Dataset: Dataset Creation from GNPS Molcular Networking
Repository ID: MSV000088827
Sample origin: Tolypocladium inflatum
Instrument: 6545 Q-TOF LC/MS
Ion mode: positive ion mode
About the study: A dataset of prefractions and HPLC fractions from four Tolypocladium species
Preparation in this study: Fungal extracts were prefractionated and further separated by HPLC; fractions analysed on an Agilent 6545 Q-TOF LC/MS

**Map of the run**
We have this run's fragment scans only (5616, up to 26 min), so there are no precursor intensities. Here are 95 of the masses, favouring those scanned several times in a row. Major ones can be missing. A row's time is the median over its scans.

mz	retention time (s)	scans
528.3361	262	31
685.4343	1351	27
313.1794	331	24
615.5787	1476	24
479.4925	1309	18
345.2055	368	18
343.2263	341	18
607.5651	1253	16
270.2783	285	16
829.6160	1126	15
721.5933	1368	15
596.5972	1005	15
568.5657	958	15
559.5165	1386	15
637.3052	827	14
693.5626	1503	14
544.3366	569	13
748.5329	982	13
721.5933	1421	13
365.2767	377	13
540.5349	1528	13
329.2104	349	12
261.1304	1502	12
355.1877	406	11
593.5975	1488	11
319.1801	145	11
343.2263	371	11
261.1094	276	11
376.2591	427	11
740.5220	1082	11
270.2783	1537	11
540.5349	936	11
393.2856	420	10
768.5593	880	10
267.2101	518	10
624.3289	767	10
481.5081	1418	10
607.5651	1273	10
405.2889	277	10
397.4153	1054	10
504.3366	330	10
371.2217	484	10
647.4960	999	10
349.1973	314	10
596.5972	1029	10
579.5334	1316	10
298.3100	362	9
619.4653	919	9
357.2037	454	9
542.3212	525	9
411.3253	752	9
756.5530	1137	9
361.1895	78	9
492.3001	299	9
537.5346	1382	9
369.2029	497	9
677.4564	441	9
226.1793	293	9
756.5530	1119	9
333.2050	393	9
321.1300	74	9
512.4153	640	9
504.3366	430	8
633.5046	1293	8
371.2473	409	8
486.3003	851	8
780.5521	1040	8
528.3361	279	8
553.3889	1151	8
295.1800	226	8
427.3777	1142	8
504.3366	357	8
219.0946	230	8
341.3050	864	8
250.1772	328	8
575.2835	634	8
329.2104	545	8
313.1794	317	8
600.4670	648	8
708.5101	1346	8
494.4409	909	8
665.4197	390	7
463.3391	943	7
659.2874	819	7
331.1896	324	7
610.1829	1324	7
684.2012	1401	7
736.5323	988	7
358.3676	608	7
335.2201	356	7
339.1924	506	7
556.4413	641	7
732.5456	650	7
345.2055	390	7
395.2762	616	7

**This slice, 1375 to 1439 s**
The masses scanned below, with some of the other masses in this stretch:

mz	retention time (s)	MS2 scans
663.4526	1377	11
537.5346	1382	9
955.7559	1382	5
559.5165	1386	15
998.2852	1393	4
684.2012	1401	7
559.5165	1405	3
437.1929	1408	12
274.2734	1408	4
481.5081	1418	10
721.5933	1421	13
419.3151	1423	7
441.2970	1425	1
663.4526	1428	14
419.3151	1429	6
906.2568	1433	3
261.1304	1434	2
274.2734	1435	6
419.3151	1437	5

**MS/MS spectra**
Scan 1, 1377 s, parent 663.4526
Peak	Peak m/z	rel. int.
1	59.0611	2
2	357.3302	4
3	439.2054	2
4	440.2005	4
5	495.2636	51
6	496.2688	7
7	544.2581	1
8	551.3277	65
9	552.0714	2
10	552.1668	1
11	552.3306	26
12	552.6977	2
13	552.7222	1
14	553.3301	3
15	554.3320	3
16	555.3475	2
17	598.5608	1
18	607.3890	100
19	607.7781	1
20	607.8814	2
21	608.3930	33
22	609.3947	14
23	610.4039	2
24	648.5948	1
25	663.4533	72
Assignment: Likely formula C42H63O4P ([M+H]+, ion C42H64O4P+). A better scan would help confirm this. Estimated probability 0.73.
Peaks:
- 551.3277 C34H48O4P+
- 607.3890 C38H56O4P+ (C4H8 lost)
- 663.4533 precursor
Possible structures for C42H63O4P [M+H]+ (probability):
- Tris(2,4-di-tert-butylphenyl)phosphate, CC(C)(C)c1ccc(OP(=O)(Oc2ccc(C(C)(C)C)cc2C(C)(C)C)Oc2ccc(C(C)(C)C)cc2C(C)(C)C)c(C(C)(C)C)c1, p=0.15
- other, p=0.85

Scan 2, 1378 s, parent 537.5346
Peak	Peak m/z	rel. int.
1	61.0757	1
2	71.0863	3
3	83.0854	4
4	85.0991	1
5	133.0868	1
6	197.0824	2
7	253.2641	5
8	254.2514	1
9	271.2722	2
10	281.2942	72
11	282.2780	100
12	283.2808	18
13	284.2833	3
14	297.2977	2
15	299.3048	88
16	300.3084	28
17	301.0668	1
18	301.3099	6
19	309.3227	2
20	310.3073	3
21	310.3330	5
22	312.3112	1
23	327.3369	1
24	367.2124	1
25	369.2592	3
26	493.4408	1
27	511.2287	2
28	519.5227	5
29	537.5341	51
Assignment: Tentatively N-[2-(hexadecanoylamino)ethyl]hexadecanamide, CCCCCCCCCCCCCCCC(=O)NCCNC(=O)CCCCCCCCCCCCCCC or a related isomer (C34H68N2O2, [M+H]+). Estimated probability 0.66. Class: Fatty Acyls.
Peaks:
- 253.2641 C16H33N2+
- 281.2942 C18H37N2+
- 282.2780 C18H36NO+
- 299.3048 C18H39N2O+
- 519.5227 C34H67N2O+ (H2O lost)
- 537.5341 precursor

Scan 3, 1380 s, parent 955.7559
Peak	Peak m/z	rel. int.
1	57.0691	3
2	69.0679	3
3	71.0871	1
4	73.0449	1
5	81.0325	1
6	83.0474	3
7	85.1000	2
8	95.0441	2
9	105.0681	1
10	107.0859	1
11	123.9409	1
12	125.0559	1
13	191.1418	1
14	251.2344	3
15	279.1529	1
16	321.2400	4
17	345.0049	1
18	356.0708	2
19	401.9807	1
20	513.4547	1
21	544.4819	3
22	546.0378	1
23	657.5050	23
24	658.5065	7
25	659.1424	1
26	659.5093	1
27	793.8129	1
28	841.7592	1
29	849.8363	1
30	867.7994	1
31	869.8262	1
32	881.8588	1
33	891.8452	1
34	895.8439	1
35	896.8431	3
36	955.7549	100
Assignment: Ion formula probably C57H104NaO9+.
Peaks:
- 57.0691 C4H9+
- 81.0325 C5H5O+
- 83.0474 C3H8NaO+
- 107.0859 C8H11+
- 251.2344 C15H32NaO+
- 321.2400 C18H34NaO3+
- 657.5050 C39H70NaO6+
- 955.7549 precursor

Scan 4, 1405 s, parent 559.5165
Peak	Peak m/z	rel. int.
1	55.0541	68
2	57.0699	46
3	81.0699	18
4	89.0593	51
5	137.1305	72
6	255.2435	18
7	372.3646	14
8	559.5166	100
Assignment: Ion formula probably C34H68N2NaO2+. This ion alone may not settle the call. Estimated probability 0.72.
Peaks:
- 55.0541 C4H7+
- 57.0699 C4H9+
- 81.0699 C6H9+
- 255.2435 C15H31N2O+
- 559.5166 precursor

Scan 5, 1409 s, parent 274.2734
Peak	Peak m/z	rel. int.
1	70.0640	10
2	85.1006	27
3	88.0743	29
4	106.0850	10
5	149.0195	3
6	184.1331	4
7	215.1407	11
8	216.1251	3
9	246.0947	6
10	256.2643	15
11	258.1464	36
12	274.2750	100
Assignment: Ion formula C16H36NO2+; adduct and structure open.

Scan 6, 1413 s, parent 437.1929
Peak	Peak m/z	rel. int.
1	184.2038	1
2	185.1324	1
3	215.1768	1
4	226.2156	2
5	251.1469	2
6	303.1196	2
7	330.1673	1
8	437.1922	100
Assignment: Ion formula probably C24H30NaO6+. A better scan would help confirm this.

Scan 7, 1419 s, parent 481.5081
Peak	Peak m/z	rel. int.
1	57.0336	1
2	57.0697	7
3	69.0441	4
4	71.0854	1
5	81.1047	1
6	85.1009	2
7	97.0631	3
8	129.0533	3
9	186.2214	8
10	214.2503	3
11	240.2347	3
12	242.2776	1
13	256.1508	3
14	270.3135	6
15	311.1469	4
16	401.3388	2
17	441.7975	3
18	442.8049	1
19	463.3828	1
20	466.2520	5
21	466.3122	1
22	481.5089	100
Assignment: Ion formula C31H65N2O+; adduct and structure open. A better scan would help confirm this.

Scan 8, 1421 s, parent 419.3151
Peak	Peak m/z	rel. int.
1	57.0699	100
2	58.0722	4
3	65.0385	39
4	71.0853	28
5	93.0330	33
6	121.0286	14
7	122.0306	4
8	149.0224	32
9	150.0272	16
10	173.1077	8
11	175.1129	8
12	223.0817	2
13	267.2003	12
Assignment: Level 2: Diisononyl phthalate | C26H42O4 | [M+H]+ | CC(C)CCCCCCOC(=O)c1ccccc1C(=O)OCCCCCCC(C)C Isomers are not excluded. Belongs to Benzene and substituted derivatives.
Peaks:
- 57.0699 C4H9+
- 65.0385 C5H5+
- 71.0853 C5H11+
- 93.0330 C6H5O+
- 121.0286 C7H5O2+
- 149.0224 C8H5O3+

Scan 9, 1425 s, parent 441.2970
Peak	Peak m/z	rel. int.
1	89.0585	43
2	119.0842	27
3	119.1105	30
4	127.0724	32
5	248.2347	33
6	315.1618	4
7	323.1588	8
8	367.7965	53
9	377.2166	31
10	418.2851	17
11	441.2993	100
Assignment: Ion formula C26H42NaO4+; adduct and structure open. This ion alone may not settle the call.

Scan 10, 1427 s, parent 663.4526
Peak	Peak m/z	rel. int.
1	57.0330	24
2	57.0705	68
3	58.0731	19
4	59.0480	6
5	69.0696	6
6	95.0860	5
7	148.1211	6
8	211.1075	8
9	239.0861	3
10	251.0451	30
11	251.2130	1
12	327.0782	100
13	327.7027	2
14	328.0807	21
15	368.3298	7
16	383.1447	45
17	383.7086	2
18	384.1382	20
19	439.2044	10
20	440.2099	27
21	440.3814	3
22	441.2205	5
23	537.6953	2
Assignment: Likely formula C42H63O4P ([M+H]+, ion C42H64O4P+). Estimated probability 0.93. Class: Organic phosphoric acids and derivatives.
Peaks:
- 57.0330 C3H5O+
- 57.0705 C4H9+
- 69.0696 C5H9+
- 95.0860 C7H11+
- 327.0782 C18H16O4P+
- 440.2099 C26H33O4P+•
Possible structures for C42H63O4P [M+H]+ (probability):
- Tris(2,4-di-tert-butylphenyl)phosphate, CC(C)(C)c1ccc(OP(=O)(Oc2ccc(C(C)(C)C)cc2C(C)(C)C)Oc2ccc(C(C)(C)C)cc2C(C)(C)C)c(C(C)(C)C)c1, p=0.45
- tris[2-(2,4,4-trimethylpentan-2-yl)phenyl] phosphate, CC(C)(C)CC(C)(C)c1ccccc1OP(=O)(Oc1ccccc1C(C)(C)CC(C)(C)C)Oc1ccccc1C(C)(C)CC(C)(C)C, p=0.05
- other, p=0.50

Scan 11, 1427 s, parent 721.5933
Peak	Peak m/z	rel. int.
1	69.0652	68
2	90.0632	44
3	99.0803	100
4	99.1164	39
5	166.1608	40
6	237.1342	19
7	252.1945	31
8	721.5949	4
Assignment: Low-mass fragments fit 99.1164 C7H15+, 99.0803 C6H11O+. Formula: undetermined. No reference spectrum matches.

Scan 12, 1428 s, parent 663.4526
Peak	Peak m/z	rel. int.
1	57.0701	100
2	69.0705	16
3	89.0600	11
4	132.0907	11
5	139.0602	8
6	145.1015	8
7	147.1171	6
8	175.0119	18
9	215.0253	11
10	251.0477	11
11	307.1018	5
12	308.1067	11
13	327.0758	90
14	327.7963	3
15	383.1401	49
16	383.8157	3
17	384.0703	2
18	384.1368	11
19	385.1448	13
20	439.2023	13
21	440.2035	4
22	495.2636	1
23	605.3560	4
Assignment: Likely formula C42H63O4P ([M+H]+, ion C42H64O4P+). Estimated probability 0.92. Class: Organic phosphoric acids and derivatives.
Peaks:
- 57.0701 C4H9+
- 69.0705 C5H9+
- 145.1015 C11H13+
- 147.1171 C11H15+
- 383.1401 C22H24O4P+
- 439.2023 C26H32O4P+
Possible structures for C42H63O4P [M+H]+ (probability):
- Tris(2,4-di-tert-butylphenyl)phosphate, CC(C)(C)c1ccc(OP(=O)(Oc2ccc(C(C)(C)C)cc2C(C)(C)C)Oc2ccc(C(C)(C)C)cc2C(C)(C)C)c(C(C)(C)C)c1, p=0.45
- tris[2-(2,4,4-trimethylpentan-2-yl)phenyl] phosphate, CC(C)(C)CC(C)(C)c1ccccc1OP(=O)(Oc1ccccc1C(C)(C)CC(C)(C)C)Oc1ccccc1C(C)(C)CC(C)(C)C, p=0.05
- other, p=0.50

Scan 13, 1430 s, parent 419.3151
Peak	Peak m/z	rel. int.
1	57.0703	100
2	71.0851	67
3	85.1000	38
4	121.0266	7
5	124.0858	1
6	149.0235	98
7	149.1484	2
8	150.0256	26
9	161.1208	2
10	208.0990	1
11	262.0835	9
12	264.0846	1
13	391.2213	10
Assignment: [M+H]+, C26H42O4, CC(C)CCCCCCOC(=O)c1ccccc1C(=O)OCCCCCCC(C)C, Diisononyl phthalate [level 2] A positional isomer or stereoisomer could give the same spectrum. Compound class: Benzene and substituted derivatives.
Peaks:
- 57.0703 C4H9+
- 71.0851 C5H11+
- 149.0235 C8H5O3+

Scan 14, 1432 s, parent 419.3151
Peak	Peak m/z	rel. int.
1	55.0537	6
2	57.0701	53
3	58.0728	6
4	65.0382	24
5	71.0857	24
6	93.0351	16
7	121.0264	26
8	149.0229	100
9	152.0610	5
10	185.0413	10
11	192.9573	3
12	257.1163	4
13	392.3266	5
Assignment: [M+H]+ of Diisononyl phthalate (C26H42O4); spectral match. CC(C)CCCCCCOC(=O)c1ccccc1C(=O)OCCCCCCC(C)C Isomers are not excluded. Compound class: Benzene and substituted derivatives.
Peaks:
- 57.0701 C4H9+
- 65.0382 C5H5+
- 71.0857 C5H11+
- 149.0229 C8H5O3+

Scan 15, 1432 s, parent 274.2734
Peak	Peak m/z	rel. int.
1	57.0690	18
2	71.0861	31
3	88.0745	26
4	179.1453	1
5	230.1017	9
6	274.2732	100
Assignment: Ion formula C16H36NO2+; adduct and structure open. Estimated probability 1.00.
Peaks:
- 57.0690 C4H9+
- 71.0861 C5H11+
- 274.2732 precursor

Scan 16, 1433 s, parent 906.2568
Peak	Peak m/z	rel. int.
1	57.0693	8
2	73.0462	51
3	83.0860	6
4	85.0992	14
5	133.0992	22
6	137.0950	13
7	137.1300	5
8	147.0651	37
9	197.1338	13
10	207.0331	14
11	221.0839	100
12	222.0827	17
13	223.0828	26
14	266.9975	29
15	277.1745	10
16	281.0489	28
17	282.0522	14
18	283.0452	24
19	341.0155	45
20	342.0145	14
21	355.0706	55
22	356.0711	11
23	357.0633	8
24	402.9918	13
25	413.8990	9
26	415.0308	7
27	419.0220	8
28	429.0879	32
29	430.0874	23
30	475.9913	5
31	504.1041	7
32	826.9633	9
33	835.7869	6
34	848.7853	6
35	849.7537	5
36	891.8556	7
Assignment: Low-mass fragments fit 147.0651 C6H11O4+, 57.0693 C4H9+. Formula: undetermined. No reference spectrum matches.

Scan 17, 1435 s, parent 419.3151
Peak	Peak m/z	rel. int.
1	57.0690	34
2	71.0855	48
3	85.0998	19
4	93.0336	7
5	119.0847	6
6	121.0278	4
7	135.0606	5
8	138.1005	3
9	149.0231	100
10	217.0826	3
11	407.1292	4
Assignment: Putatively Diisononyl phthalate (C26H42O4, [M+H]+): CC(C)CCCCCCOC(=O)c1ccccc1C(=O)OCCCCCCC(C)C Stereochemistry is not determined. (Benzene and substituted derivatives).
Peaks:
- 57.0690 C4H9+
- 71.0855 C5H11+
- 121.0278 C7H5O2+
- 149.0231 C8H5O3+

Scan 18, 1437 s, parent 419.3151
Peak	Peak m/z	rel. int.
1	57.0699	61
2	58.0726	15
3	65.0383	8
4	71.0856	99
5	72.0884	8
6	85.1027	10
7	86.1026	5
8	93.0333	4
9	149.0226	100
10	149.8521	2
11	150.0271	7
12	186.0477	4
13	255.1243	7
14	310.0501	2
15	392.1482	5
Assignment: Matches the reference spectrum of Diisononyl phthalate. Formula C26H42O4, ion [M+H]+, structure CC(C)CCCCCCOC(=O)c1ccccc1C(=O)OCCCCCCC(C)C. Regioisomers cannot be ruled out by MS2. Compound class: Benzene and substituted derivatives.
Peaks:
- 57.0699 C4H9+
- 65.0383 C5H5+
- 71.0856 C5H11+
- 149.0226 C8H5O3+

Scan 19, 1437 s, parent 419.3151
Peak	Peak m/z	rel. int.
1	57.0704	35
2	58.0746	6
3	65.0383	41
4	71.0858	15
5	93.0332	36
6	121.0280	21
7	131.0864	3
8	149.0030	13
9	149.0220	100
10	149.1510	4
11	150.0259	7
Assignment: Diisononyl phthalate, C26H42O4, [M+H]+, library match (level 2). SMILES CC(C)CCCCCCOC(=O)c1ccccc1C(=O)OCCCCCCC(C)C No standard was run, so an isomer is possible. (Benzenoids > Benzene and substituted derivatives).
Peaks:
- 57.0704 C4H9+
- 65.0383 C5H5+
- 71.0858 C5H11+
- 93.0332 C6H5O+
- 121.0280 C7H5O2+

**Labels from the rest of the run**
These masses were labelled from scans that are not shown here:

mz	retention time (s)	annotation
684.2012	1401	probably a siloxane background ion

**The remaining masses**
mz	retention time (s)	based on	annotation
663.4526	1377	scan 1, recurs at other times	probably C42H63O4P [M+H]+ (perhaps background, or a peak's tail)
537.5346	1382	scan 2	tentatively N-[2-(hexadecanoylamino)ethyl]hexadecanamide or an isomer, C34H68N2O2 [M+H]+, usually a lab contaminant
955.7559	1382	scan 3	tentatively C57H104NaO9+
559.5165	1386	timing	probably [M+Na]+ of the molecule that gives 537.5346 (tentatively N-[2-(hexadecanoylamino)ethyl]hexadecanamide or an isomer), usually a lab contaminant
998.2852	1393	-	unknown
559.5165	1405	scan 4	tentatively C34H68N2NaO2+
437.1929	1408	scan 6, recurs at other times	tentatively C24H30NaO6+ (perhaps background, or a peak's tail)
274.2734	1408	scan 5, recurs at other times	probably C16H36NO2+ (perhaps background, or a peak's tail)
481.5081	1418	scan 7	probably C31H65N2O+
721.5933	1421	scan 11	unknown
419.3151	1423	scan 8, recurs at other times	putatively Diisononyl phthalate or an isomer, C26H42O4 [M+H]+, usually a lab contaminant (perhaps background, or a peak's tail)
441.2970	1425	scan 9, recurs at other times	probably C26H42NaO4+ (perhaps background, or a peak's tail)
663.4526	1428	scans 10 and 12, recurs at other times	probably C42H63O4P [M+H]+ (perhaps background, or a peak's tail)
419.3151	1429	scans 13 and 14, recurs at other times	putatively Diisononyl phthalate or an isomer, C26H42O4 [M+H]+, usually a lab contaminant (perhaps background, or a peak's tail)
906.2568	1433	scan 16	unknown
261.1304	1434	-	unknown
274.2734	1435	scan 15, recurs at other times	C16H36NO2+ (perhaps background, or a peak's tail)
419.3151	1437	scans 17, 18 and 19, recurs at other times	putatively Diisononyl phthalate or an isomer, C26H42O4 [M+H]+, usually a lab contaminant (perhaps background, or a peak's tail)

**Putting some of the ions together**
- At 1382 s, 2 masses probably come from one molecule, tentatively N-[2-(hexadecanoylamino)ethyl]hexadecanamide or an isomer (C34H68N2O2), usually a lab contaminant: 537.5346 [M+H]+ and 559.5165 [M+Na]+.